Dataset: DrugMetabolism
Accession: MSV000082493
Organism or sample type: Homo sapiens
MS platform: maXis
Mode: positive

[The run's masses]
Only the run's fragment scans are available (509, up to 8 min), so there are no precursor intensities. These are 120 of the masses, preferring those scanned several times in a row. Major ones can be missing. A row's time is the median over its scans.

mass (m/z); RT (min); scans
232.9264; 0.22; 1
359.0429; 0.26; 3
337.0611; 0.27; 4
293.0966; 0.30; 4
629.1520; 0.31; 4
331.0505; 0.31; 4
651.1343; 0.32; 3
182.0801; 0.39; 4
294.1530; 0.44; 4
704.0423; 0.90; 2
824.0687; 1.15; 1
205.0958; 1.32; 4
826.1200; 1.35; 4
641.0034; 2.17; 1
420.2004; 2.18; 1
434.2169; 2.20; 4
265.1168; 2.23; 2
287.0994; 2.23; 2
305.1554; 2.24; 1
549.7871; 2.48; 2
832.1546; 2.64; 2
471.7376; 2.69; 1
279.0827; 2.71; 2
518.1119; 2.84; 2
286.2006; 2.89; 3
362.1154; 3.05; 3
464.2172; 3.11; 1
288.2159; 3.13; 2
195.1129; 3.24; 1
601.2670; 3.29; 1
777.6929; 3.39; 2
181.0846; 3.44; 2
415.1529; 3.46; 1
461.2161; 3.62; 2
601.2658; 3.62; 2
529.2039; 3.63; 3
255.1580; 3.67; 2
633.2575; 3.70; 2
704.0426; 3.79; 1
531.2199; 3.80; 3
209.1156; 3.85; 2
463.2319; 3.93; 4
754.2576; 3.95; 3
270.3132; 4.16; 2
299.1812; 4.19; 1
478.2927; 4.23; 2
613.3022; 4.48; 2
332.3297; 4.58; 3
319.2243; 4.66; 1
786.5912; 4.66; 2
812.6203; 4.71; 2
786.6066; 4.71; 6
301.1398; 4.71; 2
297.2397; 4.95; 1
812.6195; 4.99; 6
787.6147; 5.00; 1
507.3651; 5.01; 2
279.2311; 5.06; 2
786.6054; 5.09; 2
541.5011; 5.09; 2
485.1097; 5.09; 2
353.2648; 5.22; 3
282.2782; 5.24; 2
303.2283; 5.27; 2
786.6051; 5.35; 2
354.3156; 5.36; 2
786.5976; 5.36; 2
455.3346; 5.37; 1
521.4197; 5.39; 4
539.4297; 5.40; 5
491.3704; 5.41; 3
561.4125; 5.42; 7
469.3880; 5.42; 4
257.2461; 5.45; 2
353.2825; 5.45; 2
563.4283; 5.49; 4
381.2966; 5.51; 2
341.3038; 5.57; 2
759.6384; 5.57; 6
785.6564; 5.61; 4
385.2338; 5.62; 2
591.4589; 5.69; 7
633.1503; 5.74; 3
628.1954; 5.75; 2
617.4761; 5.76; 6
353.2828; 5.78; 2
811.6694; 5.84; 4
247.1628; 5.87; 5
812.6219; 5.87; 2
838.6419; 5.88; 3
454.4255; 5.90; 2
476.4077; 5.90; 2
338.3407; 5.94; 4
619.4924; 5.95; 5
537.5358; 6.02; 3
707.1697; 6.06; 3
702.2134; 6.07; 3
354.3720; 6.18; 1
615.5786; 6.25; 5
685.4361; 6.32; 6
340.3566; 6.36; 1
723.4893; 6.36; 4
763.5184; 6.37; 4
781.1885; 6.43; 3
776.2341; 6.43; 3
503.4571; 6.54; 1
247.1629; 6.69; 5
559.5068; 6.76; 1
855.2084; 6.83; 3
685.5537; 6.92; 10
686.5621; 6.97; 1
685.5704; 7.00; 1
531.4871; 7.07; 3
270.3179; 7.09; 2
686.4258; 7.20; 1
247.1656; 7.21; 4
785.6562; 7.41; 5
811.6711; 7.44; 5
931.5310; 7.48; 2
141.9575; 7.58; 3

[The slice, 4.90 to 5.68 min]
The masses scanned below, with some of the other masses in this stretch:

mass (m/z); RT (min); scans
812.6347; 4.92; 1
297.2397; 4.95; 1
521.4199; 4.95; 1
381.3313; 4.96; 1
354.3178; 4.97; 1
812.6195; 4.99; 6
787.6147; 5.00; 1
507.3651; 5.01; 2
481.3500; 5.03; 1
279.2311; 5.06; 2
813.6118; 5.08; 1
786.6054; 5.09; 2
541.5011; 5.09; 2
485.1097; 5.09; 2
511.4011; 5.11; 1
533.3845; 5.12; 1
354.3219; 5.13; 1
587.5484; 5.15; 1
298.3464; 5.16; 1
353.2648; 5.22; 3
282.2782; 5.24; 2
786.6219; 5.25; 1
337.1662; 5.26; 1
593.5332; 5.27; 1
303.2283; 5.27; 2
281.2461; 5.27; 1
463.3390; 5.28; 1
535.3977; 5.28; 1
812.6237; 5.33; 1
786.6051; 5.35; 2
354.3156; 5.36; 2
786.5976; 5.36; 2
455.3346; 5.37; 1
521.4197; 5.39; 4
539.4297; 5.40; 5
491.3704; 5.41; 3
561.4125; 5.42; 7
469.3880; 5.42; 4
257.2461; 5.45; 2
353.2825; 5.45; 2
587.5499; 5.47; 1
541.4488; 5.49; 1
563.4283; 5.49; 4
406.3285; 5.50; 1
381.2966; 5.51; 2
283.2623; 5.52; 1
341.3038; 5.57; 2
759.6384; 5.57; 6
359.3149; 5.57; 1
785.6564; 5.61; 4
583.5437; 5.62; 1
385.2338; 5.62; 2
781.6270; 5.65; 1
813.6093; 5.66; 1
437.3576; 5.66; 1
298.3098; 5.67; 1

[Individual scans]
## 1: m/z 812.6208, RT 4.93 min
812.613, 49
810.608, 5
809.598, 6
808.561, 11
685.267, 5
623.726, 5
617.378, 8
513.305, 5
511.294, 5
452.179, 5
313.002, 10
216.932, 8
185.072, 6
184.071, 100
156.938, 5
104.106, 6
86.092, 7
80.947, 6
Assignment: C46H87NO8P+; most likely C46H86NO8P as [M+H]+. No structure assigned. Estimated probability 0.75.
Peak assignments: 104.106 = C5H14NO+ | 184.071 = C5H15NO4P+

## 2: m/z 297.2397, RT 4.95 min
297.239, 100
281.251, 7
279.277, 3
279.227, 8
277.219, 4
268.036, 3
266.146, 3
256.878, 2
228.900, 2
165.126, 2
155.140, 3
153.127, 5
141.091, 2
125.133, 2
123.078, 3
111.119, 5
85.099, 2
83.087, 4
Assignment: Best ion formula, uncertain: C18H33O3+. This scan alone may not settle the call.

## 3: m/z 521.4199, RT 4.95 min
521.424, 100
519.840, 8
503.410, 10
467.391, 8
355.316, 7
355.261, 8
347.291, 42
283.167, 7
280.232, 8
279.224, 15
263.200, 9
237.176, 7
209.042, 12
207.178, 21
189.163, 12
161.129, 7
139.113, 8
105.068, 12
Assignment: Best ion formula, uncertain: C32H57O5+.

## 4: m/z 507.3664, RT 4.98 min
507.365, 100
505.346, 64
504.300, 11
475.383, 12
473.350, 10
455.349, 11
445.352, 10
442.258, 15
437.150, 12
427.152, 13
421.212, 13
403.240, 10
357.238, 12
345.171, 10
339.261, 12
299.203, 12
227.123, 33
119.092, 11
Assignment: Best ion formula, uncertain: C30H51O6+. This scan alone may not settle the call. Much of the strong signal is not assigned to this ion.

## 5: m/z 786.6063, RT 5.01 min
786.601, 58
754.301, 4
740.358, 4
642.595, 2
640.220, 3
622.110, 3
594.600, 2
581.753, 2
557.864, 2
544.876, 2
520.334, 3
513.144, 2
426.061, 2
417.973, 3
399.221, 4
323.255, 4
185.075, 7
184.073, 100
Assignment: Composition C44H85NO8P+; not identified further. Estimated probability 0.99.
Peak assignments: 184.073 = C5H15NO4P+ | 786.601 = precursor

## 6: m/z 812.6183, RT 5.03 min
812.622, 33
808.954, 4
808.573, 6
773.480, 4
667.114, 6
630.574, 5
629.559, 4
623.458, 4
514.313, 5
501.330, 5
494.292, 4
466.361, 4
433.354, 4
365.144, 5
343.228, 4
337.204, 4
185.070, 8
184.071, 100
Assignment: Fragments are those of a phosphatidylcholine. Mass fits PC 38:3, C46H86NO8P, as [M+H]+.
Peak assignments: 184.071 = C5H15NO4P+ | 466.361 = C24H53NO5P+ | 501.330 = C27H50O6P+ | 623.458 = C33H68O8P+ | 812.622 = precursor

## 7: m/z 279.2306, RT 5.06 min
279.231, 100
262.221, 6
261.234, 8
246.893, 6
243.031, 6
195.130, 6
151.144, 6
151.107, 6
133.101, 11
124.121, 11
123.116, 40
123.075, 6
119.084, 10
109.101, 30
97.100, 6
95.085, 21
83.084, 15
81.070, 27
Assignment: Tentatively the lipid FA 18:3 (C18H30O2, [M+H]+). Estimated probability 0.58.
Peak assignments: 81.070 = C6H9+ | 83.084 = C6H11+ | 95.085 = C7H11+ | 97.100 = C7H13+ | 109.101 = C8H13+ | 119.084 = C9H11+ | 123.116 = C9H15+ | 133.101 = C10H13+ | 279.231 = precursor

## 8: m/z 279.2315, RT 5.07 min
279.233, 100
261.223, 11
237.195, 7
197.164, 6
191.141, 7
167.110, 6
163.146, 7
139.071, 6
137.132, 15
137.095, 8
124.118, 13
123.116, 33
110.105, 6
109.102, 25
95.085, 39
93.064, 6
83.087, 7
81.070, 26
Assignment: Composition C18H31O2+; not identified further. Estimated probability 1.00.
Peak assignments: 81.070 = C6H9+ | 95.085 = C7H11+ | 109.102 = C8H13+ | 123.116 = C9H15+ | 137.095 = C9H13O+ | 137.132 = C10H17+ | 163.146 = C12H19+ | 191.141 = C13H19O+ | 261.223 = C18H29O+ | 279.233 = precursor

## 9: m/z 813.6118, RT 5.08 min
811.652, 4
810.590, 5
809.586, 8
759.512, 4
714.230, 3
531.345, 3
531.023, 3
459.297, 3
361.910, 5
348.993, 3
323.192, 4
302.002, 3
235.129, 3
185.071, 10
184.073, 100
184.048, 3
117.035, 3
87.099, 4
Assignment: Best ion formula, uncertain: C45H86N2O8P+.
Peak assignments: 184.073 = C5H15NO4P+

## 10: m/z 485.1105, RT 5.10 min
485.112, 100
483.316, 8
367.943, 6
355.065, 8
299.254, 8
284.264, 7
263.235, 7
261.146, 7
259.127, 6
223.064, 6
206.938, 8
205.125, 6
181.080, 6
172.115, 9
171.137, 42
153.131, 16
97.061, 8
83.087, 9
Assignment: Best ion formula, uncertain: C23H21F3N2NaO3S+. This ion alone may not settle the call.

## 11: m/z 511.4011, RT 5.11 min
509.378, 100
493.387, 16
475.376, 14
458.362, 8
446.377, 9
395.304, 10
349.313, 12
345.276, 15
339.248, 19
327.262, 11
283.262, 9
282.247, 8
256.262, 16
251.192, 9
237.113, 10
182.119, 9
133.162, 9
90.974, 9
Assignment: Neutral losses: H2O to 493.387, 2 H2O to 475.376.

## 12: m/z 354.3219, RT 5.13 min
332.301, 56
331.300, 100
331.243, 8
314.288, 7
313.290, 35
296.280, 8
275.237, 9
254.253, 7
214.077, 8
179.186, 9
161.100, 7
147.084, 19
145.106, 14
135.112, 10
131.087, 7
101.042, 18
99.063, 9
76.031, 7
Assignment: Not annotated.

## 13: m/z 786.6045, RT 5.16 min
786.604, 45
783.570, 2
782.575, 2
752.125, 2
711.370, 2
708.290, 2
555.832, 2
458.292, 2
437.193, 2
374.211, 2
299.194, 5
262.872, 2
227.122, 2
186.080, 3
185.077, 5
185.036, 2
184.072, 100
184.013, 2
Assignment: [M+H]+ of PC 36:2, C44H84NO8P (rule-based lipid annotation).
Peak assignments: 184.072 = C5H15NO4P+ | 786.604 = precursor

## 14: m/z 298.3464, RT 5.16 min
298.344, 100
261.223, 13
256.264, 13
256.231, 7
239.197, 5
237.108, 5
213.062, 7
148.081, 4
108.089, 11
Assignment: Best ion formula, uncertain: C20H44N+.

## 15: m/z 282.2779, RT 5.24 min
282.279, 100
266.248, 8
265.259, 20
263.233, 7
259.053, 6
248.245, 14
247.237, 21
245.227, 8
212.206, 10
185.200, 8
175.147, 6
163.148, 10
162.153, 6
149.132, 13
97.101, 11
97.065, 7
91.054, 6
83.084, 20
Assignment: Composition C18H36NO+; not identified further. This scan alone may not settle the call.

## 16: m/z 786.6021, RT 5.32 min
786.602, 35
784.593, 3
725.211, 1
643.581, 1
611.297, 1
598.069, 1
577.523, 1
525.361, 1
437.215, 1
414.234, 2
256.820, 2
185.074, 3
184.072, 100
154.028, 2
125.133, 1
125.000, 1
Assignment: Level 3: PC 36:2 | C44H84NO8P | [M+H]+. Only the total of carbons and double bonds is known.
Peak assignments: 184.072 = C5H15NO4P+ | 786.602 = precursor

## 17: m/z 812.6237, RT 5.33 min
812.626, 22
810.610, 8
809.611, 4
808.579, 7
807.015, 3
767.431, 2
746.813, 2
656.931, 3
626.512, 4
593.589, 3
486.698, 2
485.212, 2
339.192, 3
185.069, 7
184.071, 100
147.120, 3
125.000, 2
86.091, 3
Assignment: Tentatively the lipid PC 38:3 (C46H86NO8P, [M+H]+). This scan alone may not settle the call. Estimated probability 0.65.
Peak assignments: 184.071 = C5H15NO4P+ | 626.512 = C33H73NO7P+

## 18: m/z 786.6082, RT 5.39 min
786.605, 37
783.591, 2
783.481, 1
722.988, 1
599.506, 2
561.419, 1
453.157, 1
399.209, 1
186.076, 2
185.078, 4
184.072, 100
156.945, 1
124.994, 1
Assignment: Composition C44H85NO8P+; not identified further. Estimated probability 1.00. Likely class: Glycerophospholipids.
Peak assignments: 184.072 = C5H15NO4P+ | 786.605 = precursor

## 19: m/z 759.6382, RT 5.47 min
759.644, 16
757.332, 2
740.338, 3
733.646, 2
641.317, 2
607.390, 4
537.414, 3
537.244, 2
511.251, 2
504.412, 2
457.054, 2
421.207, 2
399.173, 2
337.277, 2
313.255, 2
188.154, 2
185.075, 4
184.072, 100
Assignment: SM 38:1;O2, C43H87N2O6P, [M+H]+; sphingomyelin by its class-specific fragments.
Peak assignments: 184.072 = C5H15NO4P+

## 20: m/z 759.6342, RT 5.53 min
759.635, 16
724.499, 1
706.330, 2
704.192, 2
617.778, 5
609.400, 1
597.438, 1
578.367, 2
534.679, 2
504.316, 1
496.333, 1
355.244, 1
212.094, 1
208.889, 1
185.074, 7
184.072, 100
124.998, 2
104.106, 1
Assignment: SM 38:1;O2, C43H87N2O6P, [M+H]+; sphingomyelin by its class-specific fragments.
Peak assignments: 184.072 = C5H15NO4P+ | 759.635 = precursor

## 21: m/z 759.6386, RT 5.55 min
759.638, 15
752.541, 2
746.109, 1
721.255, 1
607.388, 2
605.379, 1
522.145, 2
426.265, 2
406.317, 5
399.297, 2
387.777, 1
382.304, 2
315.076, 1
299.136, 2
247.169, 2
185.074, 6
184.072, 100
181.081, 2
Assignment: Level 3: SM 38:1;O2 | C43H87N2O6P | [M+H]+.
Peak assignments: 184.072 = C5H15NO4P+ | 759.638 = precursor

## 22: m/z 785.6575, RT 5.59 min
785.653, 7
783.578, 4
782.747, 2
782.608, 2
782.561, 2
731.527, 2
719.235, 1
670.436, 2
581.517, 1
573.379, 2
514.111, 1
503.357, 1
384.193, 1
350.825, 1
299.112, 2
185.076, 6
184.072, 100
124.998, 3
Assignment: Lipid SM 40:2;O2 (C45H89N2O6P, [M+H]+); chains and positions are not fixed. Estimated probability 0.93.
Peak assignments: 184.072 = C5H15NO4P+ | 785.653 = precursor

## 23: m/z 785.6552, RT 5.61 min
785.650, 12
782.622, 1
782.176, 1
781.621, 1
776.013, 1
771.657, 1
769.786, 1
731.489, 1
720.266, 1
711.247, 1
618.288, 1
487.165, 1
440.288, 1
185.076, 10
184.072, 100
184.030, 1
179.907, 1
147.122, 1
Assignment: [M+H]+ of SM 40:2;O2, C45H89N2O6P (rule-based lipid annotation).
Peak assignments: 184.072 = C5H15NO4P+ | 785.650 = precursor

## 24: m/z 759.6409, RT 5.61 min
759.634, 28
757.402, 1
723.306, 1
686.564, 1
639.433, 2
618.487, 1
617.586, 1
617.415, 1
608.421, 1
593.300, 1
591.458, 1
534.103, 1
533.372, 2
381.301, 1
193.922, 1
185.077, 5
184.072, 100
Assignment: sphingomyelin; SM 38:1;O2; C43H87N2O6P; [M+H]+. Only the total of carbons and double bonds is known.
Peak assignments: 184.072 = C5H15NO4P+ | 759.634 = precursor

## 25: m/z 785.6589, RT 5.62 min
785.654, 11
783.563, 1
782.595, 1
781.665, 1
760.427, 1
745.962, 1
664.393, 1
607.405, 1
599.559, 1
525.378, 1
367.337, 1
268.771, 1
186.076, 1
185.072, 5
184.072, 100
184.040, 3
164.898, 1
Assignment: Lipid SM 40:2;O2 (C45H89N2O6P, [M+H]+); chains and positions are not fixed. Estimated probability 0.94.
Peak assignments: 184.072 = C5H15NO4P+ | 785.654 = precursor

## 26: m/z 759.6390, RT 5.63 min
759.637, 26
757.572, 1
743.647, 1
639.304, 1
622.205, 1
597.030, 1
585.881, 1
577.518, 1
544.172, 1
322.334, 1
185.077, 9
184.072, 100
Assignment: SM 38:1;O2, C43H87N2O6P, [M+H]+; sphingomyelin by its class-specific fragments.
Peak assignments: 184.072 = C5H15NO4P+ | 759.637 = precursor

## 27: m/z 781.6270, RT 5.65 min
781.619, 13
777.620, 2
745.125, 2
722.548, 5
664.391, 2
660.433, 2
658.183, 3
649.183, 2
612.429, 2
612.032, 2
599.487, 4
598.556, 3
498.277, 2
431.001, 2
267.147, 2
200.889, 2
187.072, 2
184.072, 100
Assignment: Best ion formula, uncertain: C43H87N2NaO6P+. This ion alone may not settle the call. Estimated probability 0.86.
Peak assignments: 722.548 = C40H78NNaO6P+

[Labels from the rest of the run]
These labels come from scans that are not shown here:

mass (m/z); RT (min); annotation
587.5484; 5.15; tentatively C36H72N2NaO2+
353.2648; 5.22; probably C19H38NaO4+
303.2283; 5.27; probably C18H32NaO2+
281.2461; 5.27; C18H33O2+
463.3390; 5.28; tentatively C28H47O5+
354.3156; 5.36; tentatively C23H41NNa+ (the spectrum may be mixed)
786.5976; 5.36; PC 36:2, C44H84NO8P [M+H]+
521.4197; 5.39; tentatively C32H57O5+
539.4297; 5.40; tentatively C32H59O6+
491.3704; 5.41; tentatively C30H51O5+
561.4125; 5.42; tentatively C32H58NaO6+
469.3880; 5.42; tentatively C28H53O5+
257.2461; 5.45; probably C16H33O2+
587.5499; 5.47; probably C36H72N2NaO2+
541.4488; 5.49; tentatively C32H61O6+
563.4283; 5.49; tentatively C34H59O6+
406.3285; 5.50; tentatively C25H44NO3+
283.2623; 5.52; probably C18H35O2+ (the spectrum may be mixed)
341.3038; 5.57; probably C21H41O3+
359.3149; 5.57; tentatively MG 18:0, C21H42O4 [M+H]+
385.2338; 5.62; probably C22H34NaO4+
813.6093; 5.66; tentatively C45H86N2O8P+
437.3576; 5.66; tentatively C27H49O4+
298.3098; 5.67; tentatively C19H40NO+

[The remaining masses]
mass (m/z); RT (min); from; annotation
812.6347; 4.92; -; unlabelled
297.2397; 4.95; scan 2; tentatively C18H33O3+
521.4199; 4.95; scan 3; tentatively C32H57O5+
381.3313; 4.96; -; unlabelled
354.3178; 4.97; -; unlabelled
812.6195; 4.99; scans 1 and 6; PC 38:3, C46H86NO8P [M+H]+
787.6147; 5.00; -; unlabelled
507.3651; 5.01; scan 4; tentatively C30H51O6+ (the spectrum may be mixed)
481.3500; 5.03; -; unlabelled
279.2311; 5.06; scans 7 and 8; tentatively FA 18:3, C18H30O2 [M+H]+
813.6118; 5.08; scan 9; tentatively C45H86N2O8P+
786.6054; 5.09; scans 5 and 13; PC 36:2, C44H84NO8P [M+H]+
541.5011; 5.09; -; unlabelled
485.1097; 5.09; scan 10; tentatively C23H21F3N2NaO3S+
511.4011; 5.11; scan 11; unlabelled
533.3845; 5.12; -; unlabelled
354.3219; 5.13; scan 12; unlabelled
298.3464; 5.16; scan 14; tentatively C20H44N+
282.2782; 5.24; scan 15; probably C18H36NO+
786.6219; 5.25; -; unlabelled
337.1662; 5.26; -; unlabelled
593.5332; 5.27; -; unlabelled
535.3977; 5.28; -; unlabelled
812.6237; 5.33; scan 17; tentatively PC 38:3, C46H86NO8P [M+H]+
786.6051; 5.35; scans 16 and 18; PC 36:2, C44H84NO8P [M+H]+
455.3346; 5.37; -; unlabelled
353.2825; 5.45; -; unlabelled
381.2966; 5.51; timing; probably [M+Na]+ of the molecule that gives 359.3149 (tentatively MG 18:0)
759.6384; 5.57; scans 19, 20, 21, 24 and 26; SM 38:1;O2, C43H87N2O6P [M+H]+
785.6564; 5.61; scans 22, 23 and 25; SM 40:2;O2, C45H89N2O6P [M+H]+
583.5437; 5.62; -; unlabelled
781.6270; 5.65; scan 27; tentatively C43H87N2NaO6P+

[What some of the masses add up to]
- At 5.57 min, 2 masses probably come from one molecule, tentatively MG 18:0 (C21H42O4): 359.3149 [M+H]+ and 381.2966 [M+Na]+.